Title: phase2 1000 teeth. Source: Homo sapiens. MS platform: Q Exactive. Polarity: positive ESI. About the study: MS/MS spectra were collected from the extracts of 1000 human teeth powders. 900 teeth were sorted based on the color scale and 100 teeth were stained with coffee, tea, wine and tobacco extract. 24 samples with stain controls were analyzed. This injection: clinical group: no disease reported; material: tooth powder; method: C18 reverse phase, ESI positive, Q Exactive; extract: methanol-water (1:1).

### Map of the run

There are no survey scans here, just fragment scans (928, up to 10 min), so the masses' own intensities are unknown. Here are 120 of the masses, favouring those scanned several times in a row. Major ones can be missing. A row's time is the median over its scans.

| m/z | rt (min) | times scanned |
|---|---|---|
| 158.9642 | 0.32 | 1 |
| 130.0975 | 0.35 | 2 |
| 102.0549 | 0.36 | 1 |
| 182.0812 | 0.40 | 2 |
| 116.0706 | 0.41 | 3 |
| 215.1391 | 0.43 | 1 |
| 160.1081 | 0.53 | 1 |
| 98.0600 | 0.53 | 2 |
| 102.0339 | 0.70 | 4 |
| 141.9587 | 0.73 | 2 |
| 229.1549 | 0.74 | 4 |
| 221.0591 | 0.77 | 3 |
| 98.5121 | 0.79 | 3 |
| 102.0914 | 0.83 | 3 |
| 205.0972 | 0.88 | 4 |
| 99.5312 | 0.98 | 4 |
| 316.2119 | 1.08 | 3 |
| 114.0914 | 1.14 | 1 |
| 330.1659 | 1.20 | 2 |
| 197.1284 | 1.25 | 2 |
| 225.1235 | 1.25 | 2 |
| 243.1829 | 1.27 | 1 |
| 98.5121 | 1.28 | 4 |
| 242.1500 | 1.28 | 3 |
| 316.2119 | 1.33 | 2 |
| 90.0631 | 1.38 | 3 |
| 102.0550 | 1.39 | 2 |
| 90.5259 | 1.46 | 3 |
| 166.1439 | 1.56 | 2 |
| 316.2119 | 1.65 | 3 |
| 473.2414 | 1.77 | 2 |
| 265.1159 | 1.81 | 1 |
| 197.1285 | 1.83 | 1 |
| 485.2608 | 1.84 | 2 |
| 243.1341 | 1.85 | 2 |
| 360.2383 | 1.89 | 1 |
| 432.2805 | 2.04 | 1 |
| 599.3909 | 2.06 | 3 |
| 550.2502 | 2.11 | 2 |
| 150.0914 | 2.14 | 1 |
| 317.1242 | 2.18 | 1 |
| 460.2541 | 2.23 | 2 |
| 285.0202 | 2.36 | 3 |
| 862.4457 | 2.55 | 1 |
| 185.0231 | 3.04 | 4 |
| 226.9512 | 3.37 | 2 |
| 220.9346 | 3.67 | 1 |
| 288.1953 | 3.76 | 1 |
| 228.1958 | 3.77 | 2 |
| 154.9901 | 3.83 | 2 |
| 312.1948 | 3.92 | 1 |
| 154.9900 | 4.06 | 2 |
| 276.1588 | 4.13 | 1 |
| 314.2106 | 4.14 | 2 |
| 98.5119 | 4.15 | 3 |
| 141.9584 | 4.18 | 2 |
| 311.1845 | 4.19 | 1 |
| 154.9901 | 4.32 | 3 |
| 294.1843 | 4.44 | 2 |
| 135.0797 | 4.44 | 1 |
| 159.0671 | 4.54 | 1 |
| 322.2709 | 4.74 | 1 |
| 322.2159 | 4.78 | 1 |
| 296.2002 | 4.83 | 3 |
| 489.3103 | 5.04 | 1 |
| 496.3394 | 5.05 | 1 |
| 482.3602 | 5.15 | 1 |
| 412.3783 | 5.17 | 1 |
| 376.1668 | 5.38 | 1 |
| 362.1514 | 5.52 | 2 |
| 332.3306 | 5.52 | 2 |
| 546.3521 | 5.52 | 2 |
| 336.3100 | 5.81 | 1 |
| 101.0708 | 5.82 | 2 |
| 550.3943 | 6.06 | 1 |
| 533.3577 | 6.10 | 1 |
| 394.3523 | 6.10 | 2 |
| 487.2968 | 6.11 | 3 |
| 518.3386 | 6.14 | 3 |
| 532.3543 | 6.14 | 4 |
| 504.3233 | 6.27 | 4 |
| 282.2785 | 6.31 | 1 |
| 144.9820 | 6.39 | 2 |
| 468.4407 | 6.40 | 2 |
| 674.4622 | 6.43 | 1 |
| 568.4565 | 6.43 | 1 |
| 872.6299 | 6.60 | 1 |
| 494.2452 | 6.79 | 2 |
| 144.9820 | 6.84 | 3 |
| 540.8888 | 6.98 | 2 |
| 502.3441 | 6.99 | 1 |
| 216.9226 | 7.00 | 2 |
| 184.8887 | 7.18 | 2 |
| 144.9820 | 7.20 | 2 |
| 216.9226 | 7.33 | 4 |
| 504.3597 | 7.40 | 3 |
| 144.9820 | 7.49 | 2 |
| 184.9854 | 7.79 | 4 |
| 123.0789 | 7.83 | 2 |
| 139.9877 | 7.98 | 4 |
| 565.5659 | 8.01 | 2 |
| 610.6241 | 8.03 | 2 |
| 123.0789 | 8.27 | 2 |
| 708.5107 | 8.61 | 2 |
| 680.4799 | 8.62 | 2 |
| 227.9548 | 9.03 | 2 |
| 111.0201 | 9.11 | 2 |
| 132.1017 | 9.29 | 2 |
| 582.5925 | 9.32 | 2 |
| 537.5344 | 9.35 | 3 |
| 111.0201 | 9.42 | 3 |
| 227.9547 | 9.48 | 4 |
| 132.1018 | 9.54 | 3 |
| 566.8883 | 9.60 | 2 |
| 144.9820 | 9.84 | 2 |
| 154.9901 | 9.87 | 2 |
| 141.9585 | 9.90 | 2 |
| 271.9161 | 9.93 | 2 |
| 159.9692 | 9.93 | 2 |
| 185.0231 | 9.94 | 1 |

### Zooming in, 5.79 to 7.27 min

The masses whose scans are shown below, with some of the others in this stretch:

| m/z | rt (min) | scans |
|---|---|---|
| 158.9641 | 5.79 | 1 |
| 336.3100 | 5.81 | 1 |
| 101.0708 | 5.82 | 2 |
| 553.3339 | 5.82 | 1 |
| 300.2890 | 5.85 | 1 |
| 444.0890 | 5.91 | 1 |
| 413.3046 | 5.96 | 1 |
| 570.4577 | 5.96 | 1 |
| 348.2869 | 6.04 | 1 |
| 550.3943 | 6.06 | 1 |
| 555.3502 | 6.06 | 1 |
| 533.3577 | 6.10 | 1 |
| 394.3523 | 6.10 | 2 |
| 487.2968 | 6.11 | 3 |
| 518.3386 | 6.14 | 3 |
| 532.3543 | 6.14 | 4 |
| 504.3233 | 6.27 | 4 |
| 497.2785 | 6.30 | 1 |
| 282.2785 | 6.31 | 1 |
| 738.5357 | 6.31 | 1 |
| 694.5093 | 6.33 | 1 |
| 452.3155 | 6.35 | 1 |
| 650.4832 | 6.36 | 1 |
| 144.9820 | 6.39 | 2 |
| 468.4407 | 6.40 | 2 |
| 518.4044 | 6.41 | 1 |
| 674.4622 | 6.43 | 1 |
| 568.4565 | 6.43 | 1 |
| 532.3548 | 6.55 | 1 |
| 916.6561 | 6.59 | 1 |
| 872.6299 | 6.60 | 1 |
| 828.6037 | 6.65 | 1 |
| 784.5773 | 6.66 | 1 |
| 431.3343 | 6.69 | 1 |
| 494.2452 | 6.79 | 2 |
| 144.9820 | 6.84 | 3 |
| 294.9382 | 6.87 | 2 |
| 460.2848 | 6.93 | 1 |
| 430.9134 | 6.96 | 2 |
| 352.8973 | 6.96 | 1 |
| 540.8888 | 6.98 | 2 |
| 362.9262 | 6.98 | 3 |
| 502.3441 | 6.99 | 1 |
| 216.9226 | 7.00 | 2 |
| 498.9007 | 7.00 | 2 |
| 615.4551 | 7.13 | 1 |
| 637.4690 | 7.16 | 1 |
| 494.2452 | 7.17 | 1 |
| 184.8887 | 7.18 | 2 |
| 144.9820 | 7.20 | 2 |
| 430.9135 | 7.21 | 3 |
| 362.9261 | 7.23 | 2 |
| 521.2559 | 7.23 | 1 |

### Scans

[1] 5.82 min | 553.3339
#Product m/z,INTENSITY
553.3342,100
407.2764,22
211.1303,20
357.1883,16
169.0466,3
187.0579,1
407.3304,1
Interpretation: Likely formula C28H50O9 ([M+Na]+, ion C28H50NaO9+). (p = 0.98). Likely class: Fatty Acyls.
Peaks: 169.0466 = C6H10NaO4+ | 187.0579 = C6H12NaO5+ | 211.1303 = C10H20NaO3+ | 357.1883 = C16H30NaO7+ | 407.2764 = C22H40NaO5+ | 553.3342 = precursor
Ranked candidates for C28H50O9 [M+Na]+: CCCCCCC=CCC(CC(=O)OC(CCCCCCC)CC(=O)O)OC1OC(C)C(O)C(O)C1O: 12% | CCCCCCCC=CC(CC(=O)O)OC(=O)CC(CCCCCCC)OC1OC(C)C(O)C(O)C1O (in silico): 11% | other: 77%

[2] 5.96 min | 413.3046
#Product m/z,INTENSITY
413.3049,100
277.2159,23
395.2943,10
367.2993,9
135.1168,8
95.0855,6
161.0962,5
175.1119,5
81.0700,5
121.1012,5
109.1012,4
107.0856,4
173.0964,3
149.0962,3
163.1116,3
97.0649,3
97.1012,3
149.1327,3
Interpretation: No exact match. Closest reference: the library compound, CC(CCC(=O)O)C1CCC2C3=CC=C4CC(=O)CCC4(C)C3CCC21C ([M+H]+ 371.2581), shifted by +42.0470 (+C3H6). 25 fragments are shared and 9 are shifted. That gives C27H40O3 ([M+H]+). The link is tentative.
Peaks: 95.0855 = C7H11+ | 97.0649 = C6H9O+ | 107.0856 = C8H11+ | 121.1012 = C9H13+ | 135.1168 = C10H15+ | 149.0962 = C10H13O+ | 149.1327 = C11H17+ | 161.0962 = C11H13O+ | 163.1116 = C11H15O+ | 173.0964 = C12H13O+ | 175.1119 = C12H15O+ | 277.2159 = C18H29O2+ | 395.2943 = C27H39O2+ loss of H2O | 413.3049 = precursor

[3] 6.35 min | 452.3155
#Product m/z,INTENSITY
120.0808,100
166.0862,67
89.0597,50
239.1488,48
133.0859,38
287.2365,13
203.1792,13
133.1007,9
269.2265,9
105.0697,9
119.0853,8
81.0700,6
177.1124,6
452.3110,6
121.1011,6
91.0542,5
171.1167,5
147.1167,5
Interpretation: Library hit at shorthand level: FA 20:4 amide of phenylalanine | C29H41NO3 | [M+H]+. The chain is known only by its carbons and double bonds. Compound class: N-acyl amide.
Peaks: 81.0700 = C6H9+ | 91.0542 = C7H7+ | 105.0697 = C8H9+ | 119.0853 = C9H11+ | 120.0808 = C8H10N+ | 121.1011 = C9H13+ | 147.1167 = C11H15+ | 166.0862 = C9H12NO2+ | 171.1167 = C13H15+ | 203.1792 = C15H23+ | 269.2265 = C20H29+ | 287.2365 = C20H31O+ | 452.3110 = precursor

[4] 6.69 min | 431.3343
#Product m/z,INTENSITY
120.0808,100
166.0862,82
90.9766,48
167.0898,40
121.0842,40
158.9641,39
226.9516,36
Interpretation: Tentative composition C27H44NO3+. What was isolated is the M+1 isotope of that ion.

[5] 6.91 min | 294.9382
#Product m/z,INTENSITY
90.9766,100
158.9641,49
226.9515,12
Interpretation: Reads as salt cluster ion. (p = 0.80)

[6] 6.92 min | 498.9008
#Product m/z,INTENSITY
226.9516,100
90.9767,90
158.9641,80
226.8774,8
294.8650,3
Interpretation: Reads as salt cluster ion. (p = 0.96)

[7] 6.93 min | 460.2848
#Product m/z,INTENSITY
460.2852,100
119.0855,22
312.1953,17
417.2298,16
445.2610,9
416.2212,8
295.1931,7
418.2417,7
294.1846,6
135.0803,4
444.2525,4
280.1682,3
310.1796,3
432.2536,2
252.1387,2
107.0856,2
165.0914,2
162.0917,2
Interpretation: Tentative composition C30H38NO3+. A better scan would help confirm this. (p = 0.75).
Peaks: 107.0856 = C8H11+ | 119.0855 = C9H11+ | 135.0803 = C9H11O+ | 162.0917 = C10H12NO+ | 165.0914 = C10H13O2+ | 252.1387 = C17H18NO+ | 280.1682 = C19H22NO+ | 294.1846 = C20H24NO+ | 295.1931 = C20H25NO+• | 310.1796 = C20H24NO2+ | 312.1953 = C20H26NO2+ | 416.2212 = C27H30NO3+ loss of C3H8 | 417.2298 = C27H31NO3+• | 432.2536 = C28H34NO3+ loss of C2H4 | 444.2525 = C29H34NO3+ loss of CH4 | 445.2610 = C29H35NO3+• | 460.2852 = precursor

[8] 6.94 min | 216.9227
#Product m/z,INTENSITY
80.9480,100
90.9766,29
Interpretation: Likely salt cluster ion: C2H2O4ClNa4+. (p = 0.97)

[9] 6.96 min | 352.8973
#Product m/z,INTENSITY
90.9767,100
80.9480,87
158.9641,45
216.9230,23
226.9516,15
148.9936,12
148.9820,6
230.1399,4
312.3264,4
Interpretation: Reads as inorganic or metal-containing ion. (p = 0.80)

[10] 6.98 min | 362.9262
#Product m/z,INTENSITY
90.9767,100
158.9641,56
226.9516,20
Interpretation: Reads as salt cluster ion. (p = 0.80)

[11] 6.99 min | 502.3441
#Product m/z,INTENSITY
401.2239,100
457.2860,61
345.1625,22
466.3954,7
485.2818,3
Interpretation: Mass differences fit C2H7N to 457.2860. Candidate ion formulas, none certain: C30H49NO3P+ 0.20.

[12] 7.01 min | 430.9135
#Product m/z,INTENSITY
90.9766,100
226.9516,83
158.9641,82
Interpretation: Reads as salt cluster ion. (p = 0.84)

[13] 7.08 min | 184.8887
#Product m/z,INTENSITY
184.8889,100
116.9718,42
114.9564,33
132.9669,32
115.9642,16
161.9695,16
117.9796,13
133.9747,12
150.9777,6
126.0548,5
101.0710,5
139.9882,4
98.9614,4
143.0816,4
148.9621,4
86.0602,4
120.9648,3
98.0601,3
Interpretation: Reads as inorganic or metal-containing ion. (p = 0.80)

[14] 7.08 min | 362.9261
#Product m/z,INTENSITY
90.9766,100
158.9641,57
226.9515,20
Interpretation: Reads as salt cluster ion. (p = 0.80)

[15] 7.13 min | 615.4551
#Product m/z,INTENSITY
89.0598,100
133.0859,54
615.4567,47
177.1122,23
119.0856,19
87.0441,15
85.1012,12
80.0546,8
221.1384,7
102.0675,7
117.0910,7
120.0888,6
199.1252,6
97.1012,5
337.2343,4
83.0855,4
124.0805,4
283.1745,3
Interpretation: Fragments with one fitting formula: 133.0859 C6H13O3+, 119.0856 C9H11+, 117.0910 C6H13O2+, 89.0598 C4H9O2+, 87.0441 C4H7O2+, 85.1012 C6H13+.

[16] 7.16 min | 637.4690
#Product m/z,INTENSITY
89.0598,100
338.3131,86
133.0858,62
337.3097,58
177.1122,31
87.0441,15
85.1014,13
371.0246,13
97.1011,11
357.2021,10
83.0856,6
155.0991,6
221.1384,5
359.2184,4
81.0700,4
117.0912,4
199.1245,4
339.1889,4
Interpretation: Fragments with one fitting formula: 133.0858 C6H13O3+, 97.1011 C7H13+, 89.0598 C4H9O2+, 87.0441 C4H7O2+, 85.1014 C6H13+, 83.0856 C6H11+.

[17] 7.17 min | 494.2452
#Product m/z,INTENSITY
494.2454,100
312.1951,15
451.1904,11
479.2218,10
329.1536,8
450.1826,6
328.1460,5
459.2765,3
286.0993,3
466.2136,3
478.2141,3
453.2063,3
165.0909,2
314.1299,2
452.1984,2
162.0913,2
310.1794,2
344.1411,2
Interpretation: Mass differences fit C2H4 to 466.2136, C3H6 to 452.1984. Candidate ion formulas, none certain: C30H37ClNO3+ 0.10.

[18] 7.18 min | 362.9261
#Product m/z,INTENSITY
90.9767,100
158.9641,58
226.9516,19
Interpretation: Reads as salt cluster ion. (p = 0.80)

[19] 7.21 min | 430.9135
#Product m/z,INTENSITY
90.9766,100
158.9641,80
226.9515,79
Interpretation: Reads as salt cluster ion. (p = 0.84)

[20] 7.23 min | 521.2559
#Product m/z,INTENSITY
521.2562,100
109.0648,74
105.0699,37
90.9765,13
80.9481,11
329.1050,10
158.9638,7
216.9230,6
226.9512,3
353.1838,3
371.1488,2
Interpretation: Fragments with one fitting formula: 109.0648 C7H9O+, 105.0699 C8H9+.

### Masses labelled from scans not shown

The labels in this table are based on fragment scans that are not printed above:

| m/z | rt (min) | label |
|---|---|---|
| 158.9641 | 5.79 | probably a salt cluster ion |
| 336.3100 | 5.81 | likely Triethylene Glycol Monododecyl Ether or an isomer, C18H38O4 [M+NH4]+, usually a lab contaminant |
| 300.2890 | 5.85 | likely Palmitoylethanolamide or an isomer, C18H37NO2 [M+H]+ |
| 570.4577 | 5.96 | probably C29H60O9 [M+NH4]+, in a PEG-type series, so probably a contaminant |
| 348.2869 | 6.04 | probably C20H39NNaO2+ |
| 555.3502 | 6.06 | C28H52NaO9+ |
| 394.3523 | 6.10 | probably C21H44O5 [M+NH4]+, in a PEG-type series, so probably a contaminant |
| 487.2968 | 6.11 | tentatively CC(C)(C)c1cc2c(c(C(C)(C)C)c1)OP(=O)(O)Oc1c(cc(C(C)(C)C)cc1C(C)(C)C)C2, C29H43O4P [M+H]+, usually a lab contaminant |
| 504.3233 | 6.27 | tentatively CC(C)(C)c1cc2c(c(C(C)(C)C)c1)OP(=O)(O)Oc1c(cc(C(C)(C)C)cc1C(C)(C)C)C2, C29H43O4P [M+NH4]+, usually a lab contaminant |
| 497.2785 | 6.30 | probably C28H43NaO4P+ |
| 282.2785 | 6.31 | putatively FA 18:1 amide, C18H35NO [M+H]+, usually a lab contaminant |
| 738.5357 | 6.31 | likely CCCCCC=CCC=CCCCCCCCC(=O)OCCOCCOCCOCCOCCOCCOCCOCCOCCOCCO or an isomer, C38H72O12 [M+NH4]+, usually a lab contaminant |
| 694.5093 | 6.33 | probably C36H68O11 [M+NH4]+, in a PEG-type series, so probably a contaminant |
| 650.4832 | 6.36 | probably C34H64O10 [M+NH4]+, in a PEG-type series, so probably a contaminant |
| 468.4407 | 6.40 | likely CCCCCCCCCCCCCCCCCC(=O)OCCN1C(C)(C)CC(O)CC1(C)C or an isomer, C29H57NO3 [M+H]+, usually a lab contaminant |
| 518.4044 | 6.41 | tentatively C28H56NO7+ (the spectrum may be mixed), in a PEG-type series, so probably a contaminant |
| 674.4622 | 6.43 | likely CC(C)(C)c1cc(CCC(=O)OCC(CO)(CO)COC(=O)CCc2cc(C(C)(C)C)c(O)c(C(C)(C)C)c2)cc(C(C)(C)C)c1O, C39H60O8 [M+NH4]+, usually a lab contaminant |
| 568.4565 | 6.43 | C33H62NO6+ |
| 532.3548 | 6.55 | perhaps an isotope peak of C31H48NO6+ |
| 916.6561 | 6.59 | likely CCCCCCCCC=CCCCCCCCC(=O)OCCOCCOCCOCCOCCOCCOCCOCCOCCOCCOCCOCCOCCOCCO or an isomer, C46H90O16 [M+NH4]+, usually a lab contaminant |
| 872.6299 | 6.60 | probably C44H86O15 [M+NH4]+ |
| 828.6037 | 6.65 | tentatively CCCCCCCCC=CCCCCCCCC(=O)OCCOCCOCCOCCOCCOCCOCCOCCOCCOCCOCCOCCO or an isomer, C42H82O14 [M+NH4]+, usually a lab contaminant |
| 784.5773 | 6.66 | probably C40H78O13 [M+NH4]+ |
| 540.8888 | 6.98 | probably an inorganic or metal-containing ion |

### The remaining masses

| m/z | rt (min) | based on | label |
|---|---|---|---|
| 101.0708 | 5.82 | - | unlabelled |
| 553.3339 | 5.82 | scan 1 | probably C28H50O9 [M+Na]+ |
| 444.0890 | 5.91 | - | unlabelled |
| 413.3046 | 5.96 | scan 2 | probably C27H40O3 [M+H]+ |
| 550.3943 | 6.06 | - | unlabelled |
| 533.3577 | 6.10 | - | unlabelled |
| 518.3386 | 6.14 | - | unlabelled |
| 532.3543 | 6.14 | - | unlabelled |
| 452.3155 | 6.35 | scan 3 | putatively FA 20:4 amide of phenylalanine, C29H41NO3 [M+H]+ |
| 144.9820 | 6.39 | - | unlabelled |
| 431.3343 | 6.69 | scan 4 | perhaps an isotope peak of C27H44NO3+ |
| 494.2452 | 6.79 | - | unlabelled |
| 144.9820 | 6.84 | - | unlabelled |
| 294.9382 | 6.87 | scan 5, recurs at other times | probably a salt cluster ion (perhaps background, or a peak's tail) |
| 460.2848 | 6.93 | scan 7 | tentatively C30H38NO3+ |
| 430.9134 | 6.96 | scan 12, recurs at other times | probably a salt cluster ion (perhaps background, or a peak's tail) |
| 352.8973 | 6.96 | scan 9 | probably an inorganic or metal-containing ion |
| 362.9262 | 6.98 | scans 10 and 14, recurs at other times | probably a salt cluster ion (perhaps background, or a peak's tail) |
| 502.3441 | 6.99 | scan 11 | unlabelled |
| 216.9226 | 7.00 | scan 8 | probably a salt cluster ion |
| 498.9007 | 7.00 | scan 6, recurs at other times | probably a salt cluster ion (perhaps background, or a peak's tail) |
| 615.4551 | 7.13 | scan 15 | unlabelled |
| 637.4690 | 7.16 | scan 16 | unlabelled |
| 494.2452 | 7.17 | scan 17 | unlabelled |
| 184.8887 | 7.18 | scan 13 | probably an inorganic or metal-containing ion |
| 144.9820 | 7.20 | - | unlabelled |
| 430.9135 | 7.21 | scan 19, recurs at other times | probably a salt cluster ion (perhaps background, or a peak's tail) |
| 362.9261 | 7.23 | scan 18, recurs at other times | probably a salt cluster ion (perhaps background, or a peak's tail) |
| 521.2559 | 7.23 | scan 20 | unlabelled |